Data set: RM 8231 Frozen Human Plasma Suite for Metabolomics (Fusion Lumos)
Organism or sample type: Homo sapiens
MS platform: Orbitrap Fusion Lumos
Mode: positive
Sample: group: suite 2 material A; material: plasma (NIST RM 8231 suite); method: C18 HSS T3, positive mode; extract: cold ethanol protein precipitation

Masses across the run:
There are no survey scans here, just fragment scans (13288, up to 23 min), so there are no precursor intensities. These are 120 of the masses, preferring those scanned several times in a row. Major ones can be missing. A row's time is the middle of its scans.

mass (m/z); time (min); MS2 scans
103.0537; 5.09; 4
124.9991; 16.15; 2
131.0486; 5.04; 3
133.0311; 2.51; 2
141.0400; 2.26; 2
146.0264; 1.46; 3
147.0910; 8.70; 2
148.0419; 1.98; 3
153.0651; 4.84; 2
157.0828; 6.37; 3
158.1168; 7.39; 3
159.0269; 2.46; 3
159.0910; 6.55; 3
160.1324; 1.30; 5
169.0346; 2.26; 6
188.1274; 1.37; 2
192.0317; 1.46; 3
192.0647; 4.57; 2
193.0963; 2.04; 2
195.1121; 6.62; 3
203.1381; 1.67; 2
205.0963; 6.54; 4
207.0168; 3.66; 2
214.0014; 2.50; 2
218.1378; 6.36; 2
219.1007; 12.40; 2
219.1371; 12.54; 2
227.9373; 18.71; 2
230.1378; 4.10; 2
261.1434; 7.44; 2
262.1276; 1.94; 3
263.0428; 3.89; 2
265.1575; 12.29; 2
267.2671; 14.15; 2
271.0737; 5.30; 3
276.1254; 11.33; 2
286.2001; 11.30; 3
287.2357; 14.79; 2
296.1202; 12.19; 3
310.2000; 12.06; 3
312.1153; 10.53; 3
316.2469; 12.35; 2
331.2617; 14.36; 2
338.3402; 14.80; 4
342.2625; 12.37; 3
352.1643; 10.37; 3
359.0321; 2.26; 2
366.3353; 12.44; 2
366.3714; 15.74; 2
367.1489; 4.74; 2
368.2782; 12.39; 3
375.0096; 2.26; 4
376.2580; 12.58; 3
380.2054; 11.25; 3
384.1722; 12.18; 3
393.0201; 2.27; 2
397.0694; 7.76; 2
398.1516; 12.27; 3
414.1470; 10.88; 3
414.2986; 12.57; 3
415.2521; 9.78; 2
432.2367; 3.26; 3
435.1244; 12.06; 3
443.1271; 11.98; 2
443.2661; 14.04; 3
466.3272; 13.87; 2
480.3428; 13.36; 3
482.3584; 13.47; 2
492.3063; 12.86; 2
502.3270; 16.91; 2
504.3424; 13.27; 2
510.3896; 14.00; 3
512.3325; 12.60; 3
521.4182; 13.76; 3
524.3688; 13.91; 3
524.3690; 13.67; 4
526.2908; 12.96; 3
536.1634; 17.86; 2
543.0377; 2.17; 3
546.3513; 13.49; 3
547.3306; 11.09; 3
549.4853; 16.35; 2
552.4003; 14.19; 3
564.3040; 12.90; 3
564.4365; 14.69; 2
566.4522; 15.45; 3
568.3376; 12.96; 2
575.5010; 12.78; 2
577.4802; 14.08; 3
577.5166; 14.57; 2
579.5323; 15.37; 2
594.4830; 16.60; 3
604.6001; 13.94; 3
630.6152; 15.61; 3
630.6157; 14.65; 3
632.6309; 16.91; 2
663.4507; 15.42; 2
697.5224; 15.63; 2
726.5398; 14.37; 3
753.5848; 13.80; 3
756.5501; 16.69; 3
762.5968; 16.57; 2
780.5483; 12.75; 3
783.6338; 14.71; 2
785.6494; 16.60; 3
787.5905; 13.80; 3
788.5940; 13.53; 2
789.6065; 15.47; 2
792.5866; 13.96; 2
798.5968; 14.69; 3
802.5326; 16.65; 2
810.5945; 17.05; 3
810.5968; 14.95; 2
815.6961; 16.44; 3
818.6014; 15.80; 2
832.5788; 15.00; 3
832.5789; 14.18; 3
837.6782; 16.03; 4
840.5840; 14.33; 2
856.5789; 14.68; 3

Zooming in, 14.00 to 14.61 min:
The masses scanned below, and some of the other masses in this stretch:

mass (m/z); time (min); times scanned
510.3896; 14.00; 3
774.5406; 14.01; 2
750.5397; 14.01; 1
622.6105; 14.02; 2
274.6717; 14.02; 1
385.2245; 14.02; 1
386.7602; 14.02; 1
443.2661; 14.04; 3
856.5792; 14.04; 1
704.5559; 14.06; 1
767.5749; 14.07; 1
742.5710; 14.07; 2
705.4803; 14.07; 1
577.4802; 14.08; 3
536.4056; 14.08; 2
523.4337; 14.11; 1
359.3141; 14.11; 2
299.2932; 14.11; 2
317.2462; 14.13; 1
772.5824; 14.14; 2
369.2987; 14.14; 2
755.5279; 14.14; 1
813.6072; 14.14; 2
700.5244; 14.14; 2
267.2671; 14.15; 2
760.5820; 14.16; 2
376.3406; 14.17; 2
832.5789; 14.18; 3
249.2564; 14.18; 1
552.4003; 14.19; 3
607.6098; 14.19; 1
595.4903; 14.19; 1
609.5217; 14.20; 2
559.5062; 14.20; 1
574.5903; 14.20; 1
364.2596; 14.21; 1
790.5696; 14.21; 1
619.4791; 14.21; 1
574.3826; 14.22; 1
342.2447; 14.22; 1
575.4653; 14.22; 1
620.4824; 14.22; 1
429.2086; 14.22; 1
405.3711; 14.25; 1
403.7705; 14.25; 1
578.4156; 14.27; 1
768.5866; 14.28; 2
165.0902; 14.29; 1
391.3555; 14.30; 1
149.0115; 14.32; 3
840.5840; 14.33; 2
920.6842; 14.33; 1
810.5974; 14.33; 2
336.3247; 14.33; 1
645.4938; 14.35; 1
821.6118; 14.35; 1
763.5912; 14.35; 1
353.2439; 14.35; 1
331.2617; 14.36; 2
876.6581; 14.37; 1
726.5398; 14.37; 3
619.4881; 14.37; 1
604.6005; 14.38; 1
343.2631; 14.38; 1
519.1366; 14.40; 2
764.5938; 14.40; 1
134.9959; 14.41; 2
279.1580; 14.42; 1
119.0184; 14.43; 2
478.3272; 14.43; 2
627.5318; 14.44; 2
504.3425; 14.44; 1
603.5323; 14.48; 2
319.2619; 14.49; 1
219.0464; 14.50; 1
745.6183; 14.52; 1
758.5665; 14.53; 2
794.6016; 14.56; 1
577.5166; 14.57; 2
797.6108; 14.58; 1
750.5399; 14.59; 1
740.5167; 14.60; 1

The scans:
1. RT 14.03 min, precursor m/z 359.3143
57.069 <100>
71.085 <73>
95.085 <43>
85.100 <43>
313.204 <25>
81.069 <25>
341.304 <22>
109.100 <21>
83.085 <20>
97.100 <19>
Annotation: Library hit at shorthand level: MG 18:0 | C21H42O4 | [M+H]+. The spectrum gives chain length, not branching or attachment site.
Peak assignments:
  57.069 = C4H9+
  71.085 = C5H11+
  81.069 = C6H9+
  83.085 = C6H11+
  85.100 = C6H13+
  95.085 = C7H11+
  97.100 = C7H13+
  109.100 = C8H13+

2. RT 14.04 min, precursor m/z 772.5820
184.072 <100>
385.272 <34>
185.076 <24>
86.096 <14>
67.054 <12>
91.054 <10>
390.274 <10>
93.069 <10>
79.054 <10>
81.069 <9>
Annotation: Ion formula C43H83NO8P+; adduct and structure open.
Peak assignments:
  67.054 = C5H7+
  79.054 = C6H7+
  81.069 = C6H9+
  86.096 = C5H12N+
  91.054 = C7H7+
  93.069 = C7H9+
  184.072 = C5H15NO4P+
  385.272 = C25H37O3+
  390.274 = C20H41NO4P+

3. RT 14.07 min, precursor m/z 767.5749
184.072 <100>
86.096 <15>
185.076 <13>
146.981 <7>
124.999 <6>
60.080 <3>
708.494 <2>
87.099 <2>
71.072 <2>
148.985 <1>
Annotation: Ion formula C44H81NO7P+; adduct and structure open. Class: Glycerophospholipids. The selected precursor is its M+1 isotope peak.

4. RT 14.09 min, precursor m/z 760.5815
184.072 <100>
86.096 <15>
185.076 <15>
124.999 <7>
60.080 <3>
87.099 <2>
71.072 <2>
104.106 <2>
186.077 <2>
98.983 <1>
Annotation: Fragments are those of a phosphatidylcholine. Mass fits PC 34:1, C42H82NO8P, as [M+H]+. Only the total of carbons and double bonds is known.
Peak assignments:
  86.096 = C5H12N+
  124.999 = C2H6O4P+
  184.072 = C5H15NO4P+

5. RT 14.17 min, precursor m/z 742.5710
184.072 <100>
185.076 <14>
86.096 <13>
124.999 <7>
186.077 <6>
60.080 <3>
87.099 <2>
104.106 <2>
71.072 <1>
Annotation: Lipid: PC O-34:3 (C42H80NO7P, [M+H]+).
Peak assignments:
  86.096 = C5H12N+
  124.999 = C2H6O4P+
  184.072 = C5H15NO4P+

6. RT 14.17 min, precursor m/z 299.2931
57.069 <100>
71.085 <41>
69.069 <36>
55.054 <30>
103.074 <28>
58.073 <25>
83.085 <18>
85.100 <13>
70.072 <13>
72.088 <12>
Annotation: C19H39O2+; most likely C19H38O2 as [M+H]+. No structure assigned. Class: Fatty Acyls.
Peak assignments:
  55.054 = C4H7+
  57.069 = C4H9+
  69.069 = C5H9+
  71.085 = C5H11+
  83.085 = C6H11+
  85.100 = C6H13+
  103.074 = C5H11O2+

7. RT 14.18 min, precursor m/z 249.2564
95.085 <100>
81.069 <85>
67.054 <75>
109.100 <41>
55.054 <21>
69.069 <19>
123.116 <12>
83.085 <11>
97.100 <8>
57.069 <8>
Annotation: Ion formula C18H33+; adduct and structure open.
Peak assignments:
  55.054 = C4H7+
  57.069 = C4H9+
  67.054 = C5H7+
  69.069 = C5H9+
  81.069 = C6H9+
  83.085 = C6H11+
  95.085 = C7H11+
  97.100 = C7H13+
  109.100 = C8H13+
  123.116 = C9H15+

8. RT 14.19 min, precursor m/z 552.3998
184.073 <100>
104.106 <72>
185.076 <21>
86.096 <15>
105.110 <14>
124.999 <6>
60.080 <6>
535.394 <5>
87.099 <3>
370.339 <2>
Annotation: lysophosphatidylcholine; LPC 20:0; C28H58NO7P; [M+H]+.
Peak assignments:
  60.080 = C3H10N+
  86.096 = C5H12N+
  104.106 = C5H14NO+
  124.999 = C2H6O4P+
  184.073 = C5H15NO4P+

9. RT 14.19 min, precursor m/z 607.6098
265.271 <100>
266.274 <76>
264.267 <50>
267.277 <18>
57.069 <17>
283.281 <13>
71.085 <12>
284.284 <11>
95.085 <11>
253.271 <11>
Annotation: By mass alone: 95.085 C7H11+, 71.085 C5H11+, 57.069 C4H9+. Formula: undetermined. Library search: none.

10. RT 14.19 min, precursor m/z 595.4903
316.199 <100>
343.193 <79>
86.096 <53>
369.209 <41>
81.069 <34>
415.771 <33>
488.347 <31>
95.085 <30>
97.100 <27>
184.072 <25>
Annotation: By mass alone: 97.100 C7H13+, 95.085 C7H11+, 86.096 C5H12N+, 81.069 C6H9+. Formula: undetermined. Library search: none.

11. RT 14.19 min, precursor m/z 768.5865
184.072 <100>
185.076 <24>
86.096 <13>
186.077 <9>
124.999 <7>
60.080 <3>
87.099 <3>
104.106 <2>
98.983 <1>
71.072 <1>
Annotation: Level 3: PC O-36:4 | C44H82NO7P | [M+H]+.
Peak assignments:
  86.096 = C5H12N+
  124.999 = C2H6O4P+
  184.072 = C5H15NO4P+

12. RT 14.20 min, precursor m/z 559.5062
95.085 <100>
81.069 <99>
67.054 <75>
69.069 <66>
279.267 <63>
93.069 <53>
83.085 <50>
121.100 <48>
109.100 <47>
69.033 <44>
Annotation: Best ion formula, uncertain: C37H67O3+.
Peak assignments:
  67.054 = C5H7+
  69.033 = C4H5O+
  69.069 = C5H9+
  81.069 = C6H9+
  83.085 = C6H11+
  93.069 = C7H9+
  95.085 = C7H11+
  109.100 = C8H13+
  121.100 = C9H13+
  279.267 = C19H35O+

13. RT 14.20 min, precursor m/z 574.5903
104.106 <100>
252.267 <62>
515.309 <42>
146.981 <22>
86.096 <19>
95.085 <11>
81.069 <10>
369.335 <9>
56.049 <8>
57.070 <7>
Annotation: By mass alone: 104.106 C5H14NO+, 95.085 C7H11+, 86.096 C5H12N+, 81.069 C6H9+, 57.070 C4H9+, 56.049 C3H6N+. Commonly read as 104.106 (choline), 86.096 (leucine or isoleucine immonium), though other structures fit. Formula: undetermined. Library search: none.

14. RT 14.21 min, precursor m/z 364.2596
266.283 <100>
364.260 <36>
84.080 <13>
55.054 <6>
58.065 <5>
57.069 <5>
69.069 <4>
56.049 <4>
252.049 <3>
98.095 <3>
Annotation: Ion formula C18H39NO4P+; adduct and structure open.
Peak assignments:
  55.054 = C4H7+
  56.049 = C3H6N+
  57.069 = C4H9+
  58.065 = C3H8N+
  69.069 = C5H9+
  84.080 = C5H10N+
  266.283 = C18H36N+
  364.260 = C18H39NO4P+ (precursor)

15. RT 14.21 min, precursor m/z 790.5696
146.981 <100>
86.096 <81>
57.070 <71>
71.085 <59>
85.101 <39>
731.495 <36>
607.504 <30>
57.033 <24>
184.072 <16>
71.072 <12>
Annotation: Elutes with scan 11, and the two masses fit one molecule, C44H82NO7P, as [M+H]+ there and [M+Na]+ here. Tentatively the lipid PC O-36:4 (C44H82NO7P, [M+Na]+).
Peak assignments:
  57.033 = C3H5O+
  57.070 = C4H9+
  71.085 = C5H11+
  85.101 = C6H13+
  86.096 = C5H12N+
  146.981 = C2H5NaO4P+
  731.495 = C41H73NaO7P+

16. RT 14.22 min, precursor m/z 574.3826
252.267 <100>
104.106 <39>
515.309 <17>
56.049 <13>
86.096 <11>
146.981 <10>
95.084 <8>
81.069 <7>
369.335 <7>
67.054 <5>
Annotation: Appears at about the same time as scan 8, and the two masses fit one molecule, C28H58NO7P, as [M+H]+ there and [M+Na]+ here. Likely the lipid LPC 20:0 (C28H58NO7P, [M+Na]+). A better scan would help confirm this.
Peak assignments:
  56.049 = C3H6N+
  67.054 = C5H7+
  81.069 = C6H9+
  86.096 = C5H12N+
  95.084 = C7H11+
  104.106 = C5H14NO+
  146.981 = C2H5NaO4P+
  252.267 = C17H34N+

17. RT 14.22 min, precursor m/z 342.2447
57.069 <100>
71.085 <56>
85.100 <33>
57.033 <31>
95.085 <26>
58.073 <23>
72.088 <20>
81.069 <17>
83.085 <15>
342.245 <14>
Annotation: Formula candidates: C19H36NO2S+, score 0.83. Top candidate: [M+H]+ of C19H35NO2S. Assuming C19H36NO2S+: assigned ions: 95.085 C7H11+, 85.100 C6H13+, 83.085 C6H11+, 81.069 C6H9+, 71.085 C5H11+, 57.069 C4H9+, 57.033 C3H5O+. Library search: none.

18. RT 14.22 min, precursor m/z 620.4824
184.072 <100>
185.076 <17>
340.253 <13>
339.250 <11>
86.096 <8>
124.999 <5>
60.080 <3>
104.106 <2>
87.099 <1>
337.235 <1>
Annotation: Lipid SM 28:1;O2 (C33H67N2O6P, [M+H]+); chains and positions are not fixed. The selected precursor is its M+1 isotope peak.

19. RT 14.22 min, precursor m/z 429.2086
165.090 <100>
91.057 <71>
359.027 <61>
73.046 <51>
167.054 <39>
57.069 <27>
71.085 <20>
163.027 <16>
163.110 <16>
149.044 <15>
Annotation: Likely siloxane background ion.

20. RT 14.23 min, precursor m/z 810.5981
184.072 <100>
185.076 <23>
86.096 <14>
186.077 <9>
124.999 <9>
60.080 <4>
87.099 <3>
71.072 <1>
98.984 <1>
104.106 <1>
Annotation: Level 3: PC 38:4 | C46H84NO8P | [M+H]+.
Peak assignments:
  86.096 = C5H12N+
  124.999 = C2H6O4P+
  184.072 = C5H15NO4P+

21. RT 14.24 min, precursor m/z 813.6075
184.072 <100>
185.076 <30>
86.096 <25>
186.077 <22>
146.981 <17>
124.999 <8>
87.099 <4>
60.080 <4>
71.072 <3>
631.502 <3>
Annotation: Best ion formula, uncertain: C45H86N2O8P+.
Peak assignments:
  60.080 = C3H10N+
  86.096 = C5H12N+
  124.999 = C2H6O4P+
  184.072 = C5H15NO4P+

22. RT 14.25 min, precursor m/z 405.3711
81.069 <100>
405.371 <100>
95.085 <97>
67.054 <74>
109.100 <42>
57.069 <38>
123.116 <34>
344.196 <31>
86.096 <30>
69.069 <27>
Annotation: By mass alone: 123.116 C9H15+, 109.100 C8H13+, 95.085 C7H11+, 86.096 C5H12N+, 81.069 C6H9+, 69.069 C5H9+, 67.054 C5H7+, 57.069 C4H9+. Formula: undetermined. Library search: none.

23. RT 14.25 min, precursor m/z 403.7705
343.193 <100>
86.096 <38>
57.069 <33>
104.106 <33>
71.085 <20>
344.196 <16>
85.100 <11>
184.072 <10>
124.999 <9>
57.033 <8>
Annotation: By mass alone: 104.106 C5H14NO+, 86.096 C5H12N+, 85.100 C6H13+, 71.085 C5H11+, 57.069 C4H9+, 57.033 C3H5O+. Commonly read as 104.106 (choline), though other structures fit. Formula: undetermined. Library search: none.

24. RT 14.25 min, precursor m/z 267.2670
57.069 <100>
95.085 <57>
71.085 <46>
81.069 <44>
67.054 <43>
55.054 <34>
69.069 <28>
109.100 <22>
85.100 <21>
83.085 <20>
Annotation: Ion formula C18H35O+; adduct and structure open. Class: Fatty Acyls.
Peak assignments:
  55.054 = C4H7+
  57.069 = C4H9+
  67.054 = C5H7+
  69.069 = C5H9+
  71.085 = C5H11+
  81.069 = C6H9+
  83.085 = C6H11+
  85.100 = C6H13+
  95.085 = C7H11+
  109.100 = C8H13+

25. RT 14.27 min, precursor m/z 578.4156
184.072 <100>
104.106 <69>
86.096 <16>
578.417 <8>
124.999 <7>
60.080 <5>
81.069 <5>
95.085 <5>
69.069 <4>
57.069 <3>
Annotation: [M+H]+ of LPC 22:1, C30H60NO7P (rule-based lipid annotation).
Peak assignments:
  60.080 = C3H10N+
  81.069 = C6H9+
  86.096 = C5H12N+
  95.085 = C7H11+
  104.106 = C5H14NO+
  124.999 = C2H6O4P+
  184.072 = C5H15NO4P+
  578.417 = C30H61NO7P+ (precursor)

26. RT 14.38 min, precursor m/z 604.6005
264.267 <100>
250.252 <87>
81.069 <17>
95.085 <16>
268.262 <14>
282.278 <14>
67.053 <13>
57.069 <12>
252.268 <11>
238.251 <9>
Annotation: Cer 40:1;O2, C40H79NO3, [M+H-H2O]+; ceramide by its class-specific fragments.
Peak assignments:
  57.069 = C4H9+
  67.053 = C5H7+
  81.069 = C6H9+
  95.085 = C7H11+
  238.251 = C16H32N+
  250.252 = C17H32N+
  264.267 = C18H34N+
  268.262 = C17H34NO+
  282.278 = C18H36NO+

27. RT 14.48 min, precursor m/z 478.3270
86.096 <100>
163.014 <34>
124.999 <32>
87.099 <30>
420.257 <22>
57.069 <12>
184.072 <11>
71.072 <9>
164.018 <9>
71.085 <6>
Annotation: Tentatively the lipid LPC 16:0 (C24H50NO7P, [M+H-H2O]+).
Peak assignments:
  57.069 = C4H9+
  71.085 = C5H11+
  86.096 = C5H12N+
  124.999 = C2H6O4P+
  163.014 = C5H8O4P+
  184.072 = C5H15NO4P+

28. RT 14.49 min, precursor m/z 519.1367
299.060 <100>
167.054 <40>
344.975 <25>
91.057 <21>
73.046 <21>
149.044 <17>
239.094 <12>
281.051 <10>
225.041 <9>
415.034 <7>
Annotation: Likely siloxane background ion.

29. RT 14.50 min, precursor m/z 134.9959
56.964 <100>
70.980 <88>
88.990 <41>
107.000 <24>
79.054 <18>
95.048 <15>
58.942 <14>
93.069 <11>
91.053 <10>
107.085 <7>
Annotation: Likely calcium adduct ion: CaC2H7O4+.

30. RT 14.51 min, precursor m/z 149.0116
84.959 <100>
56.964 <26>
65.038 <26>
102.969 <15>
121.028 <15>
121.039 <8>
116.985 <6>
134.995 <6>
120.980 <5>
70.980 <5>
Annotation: Likely calcium adduct ion: CaC3H9O4+. A better scan would help confirm this.

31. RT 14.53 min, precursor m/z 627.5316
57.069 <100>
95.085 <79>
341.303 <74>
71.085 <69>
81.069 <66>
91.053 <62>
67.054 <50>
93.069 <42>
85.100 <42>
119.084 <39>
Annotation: Best ion formula, uncertain: C41H71O4+.
Peak assignments:
  57.069 = C4H9+
  67.054 = C5H7+
  71.085 = C5H11+
  81.069 = C6H9+
  85.100 = C6H13+
  91.053 = C7H7+
  93.069 = C7H9+
  95.085 = C7H11+
  119.084 = C9H11+
  341.303 = C21H41O3+

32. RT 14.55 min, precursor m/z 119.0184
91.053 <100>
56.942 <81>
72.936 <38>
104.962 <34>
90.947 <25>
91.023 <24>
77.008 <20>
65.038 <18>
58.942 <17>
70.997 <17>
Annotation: Likely inorganic or metal-containing ion. A better scan would help confirm this.

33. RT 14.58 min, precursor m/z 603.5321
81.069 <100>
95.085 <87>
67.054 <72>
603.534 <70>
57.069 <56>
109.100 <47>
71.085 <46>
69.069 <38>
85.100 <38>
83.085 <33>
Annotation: C39H71O4+; most likely C39H72O5 as [M+H-H2O]+. No structure assigned.
Peak assignments:
  57.069 = C4H9+
  67.054 = C5H7+
  69.069 = C5H9+
  71.085 = C5H11+
  81.069 = C6H9+
  83.085 = C6H11+
  85.100 = C6H13+
  95.085 = C7H11+
  109.100 = C8H13+
  603.534 = C39H71O4+ (precursor)

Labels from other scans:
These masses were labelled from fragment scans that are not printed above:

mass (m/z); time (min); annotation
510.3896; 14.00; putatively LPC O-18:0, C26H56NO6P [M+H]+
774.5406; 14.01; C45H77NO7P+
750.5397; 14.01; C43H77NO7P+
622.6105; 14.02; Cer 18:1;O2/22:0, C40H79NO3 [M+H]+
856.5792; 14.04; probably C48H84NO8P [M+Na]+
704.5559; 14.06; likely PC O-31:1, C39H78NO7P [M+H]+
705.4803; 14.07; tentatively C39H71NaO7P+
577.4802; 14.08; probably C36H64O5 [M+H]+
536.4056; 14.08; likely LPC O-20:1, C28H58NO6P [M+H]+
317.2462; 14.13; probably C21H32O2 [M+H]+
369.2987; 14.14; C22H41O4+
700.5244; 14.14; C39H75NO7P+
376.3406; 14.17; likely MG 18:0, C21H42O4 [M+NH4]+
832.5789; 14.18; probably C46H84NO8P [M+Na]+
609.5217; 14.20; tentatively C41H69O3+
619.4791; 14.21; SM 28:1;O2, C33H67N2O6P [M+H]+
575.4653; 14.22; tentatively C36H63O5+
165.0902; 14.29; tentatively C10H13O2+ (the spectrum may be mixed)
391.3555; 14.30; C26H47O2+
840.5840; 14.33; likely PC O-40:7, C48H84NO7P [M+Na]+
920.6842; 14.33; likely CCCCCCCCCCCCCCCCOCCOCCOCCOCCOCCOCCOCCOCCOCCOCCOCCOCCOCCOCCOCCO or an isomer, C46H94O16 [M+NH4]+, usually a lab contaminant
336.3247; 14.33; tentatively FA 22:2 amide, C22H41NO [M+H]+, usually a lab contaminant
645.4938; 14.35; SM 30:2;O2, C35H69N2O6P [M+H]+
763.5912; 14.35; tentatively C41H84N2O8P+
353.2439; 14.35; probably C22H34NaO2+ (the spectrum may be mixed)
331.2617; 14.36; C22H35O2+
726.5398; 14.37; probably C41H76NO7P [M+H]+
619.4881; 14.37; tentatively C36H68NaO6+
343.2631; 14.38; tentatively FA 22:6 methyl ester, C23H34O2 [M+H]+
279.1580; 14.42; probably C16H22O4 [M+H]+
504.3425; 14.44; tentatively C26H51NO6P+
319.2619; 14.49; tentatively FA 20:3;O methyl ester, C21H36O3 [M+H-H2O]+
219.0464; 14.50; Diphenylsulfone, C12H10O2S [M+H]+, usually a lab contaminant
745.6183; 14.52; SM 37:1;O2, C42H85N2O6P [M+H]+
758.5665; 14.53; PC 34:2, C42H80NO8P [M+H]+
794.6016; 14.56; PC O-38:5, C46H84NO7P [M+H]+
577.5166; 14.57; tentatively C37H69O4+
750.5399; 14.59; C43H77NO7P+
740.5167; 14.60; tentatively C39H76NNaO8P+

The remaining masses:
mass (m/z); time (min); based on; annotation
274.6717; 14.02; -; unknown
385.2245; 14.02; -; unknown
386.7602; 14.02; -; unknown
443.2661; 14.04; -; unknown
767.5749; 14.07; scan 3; perhaps an isotope peak of C44H81NO7P+
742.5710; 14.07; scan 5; PC O-34:3, C42H80NO7P [M+H]+
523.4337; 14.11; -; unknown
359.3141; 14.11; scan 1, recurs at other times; putatively MG 18:0, C21H42O4 [M+H]+ (perhaps background, or a peak's tail)
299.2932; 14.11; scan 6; probably C19H38O2 [M+H]+
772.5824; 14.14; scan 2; C43H83NO8P+
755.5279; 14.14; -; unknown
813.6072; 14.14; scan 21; tentatively C45H86N2O8P+
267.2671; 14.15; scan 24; C18H35O+
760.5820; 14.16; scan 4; PC 34:1, C42H82NO8P [M+H]+
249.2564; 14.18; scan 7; C18H33+
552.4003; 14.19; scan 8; LPC 20:0, C28H58NO7P [M+H]+
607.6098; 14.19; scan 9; unknown
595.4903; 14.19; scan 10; unknown
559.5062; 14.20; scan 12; tentatively C37H67O3+
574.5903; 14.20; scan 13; unknown
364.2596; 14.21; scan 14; C18H39NO4P+
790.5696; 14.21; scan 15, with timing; probably [M+Na]+ of the molecule that gives 768.5866 (PC O-36:4)
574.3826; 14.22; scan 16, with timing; probably [M+Na]+ of the molecule that gives 552.4003 (LPC 20:0)
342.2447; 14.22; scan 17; unknown
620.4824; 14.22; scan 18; perhaps an isotope peak of C33H68N2O6P+
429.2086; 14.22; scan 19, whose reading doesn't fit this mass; unknown
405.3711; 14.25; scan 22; unknown
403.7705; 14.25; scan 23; unknown
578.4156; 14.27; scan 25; LPC 22:1, C30H60NO7P [M+H]+
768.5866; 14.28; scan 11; PC O-36:4, C44H82NO7P [M+H]+
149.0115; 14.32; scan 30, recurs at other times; probably a calcium adduct ion (perhaps background, or a peak's tail)
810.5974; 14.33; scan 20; PC 38:4, C46H84NO8P [M+H]+
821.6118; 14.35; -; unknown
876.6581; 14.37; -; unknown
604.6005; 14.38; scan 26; Cer 40:1;O2, C40H79NO3 [M+H-H2O]+
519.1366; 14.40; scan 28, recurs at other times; probably a siloxane background ion (perhaps background, or a peak's tail)
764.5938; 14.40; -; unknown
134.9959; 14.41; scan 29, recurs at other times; probably a calcium adduct ion (perhaps background, or a peak's tail)
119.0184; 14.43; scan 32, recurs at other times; probably an inorganic or metal-containing ion (perhaps background, or a peak's tail)
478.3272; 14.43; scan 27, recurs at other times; tentatively LPC 16:0, C24H50NO7P [M+H-H2O]+ (perhaps background, or a peak's tail)
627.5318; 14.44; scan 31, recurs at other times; tentatively C41H71O4+ (perhaps background, or a peak's tail)
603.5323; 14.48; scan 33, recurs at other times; probably C39H72O5 [M+H-H2O]+ (perhaps background, or a peak's tail)
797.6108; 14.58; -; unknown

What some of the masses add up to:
- At 14.19 min, 2 masses probably come from one molecule, LPC 20:0 (C28H58NO7P): 552.4003 [M+H]+ and 574.3826 [M+Na]+.
- At 14.28 min, 2 masses probably come from one molecule, PC O-36:4 (C44H82NO7P): 768.5866 [M+H]+ and 790.5696 [M+Na]+.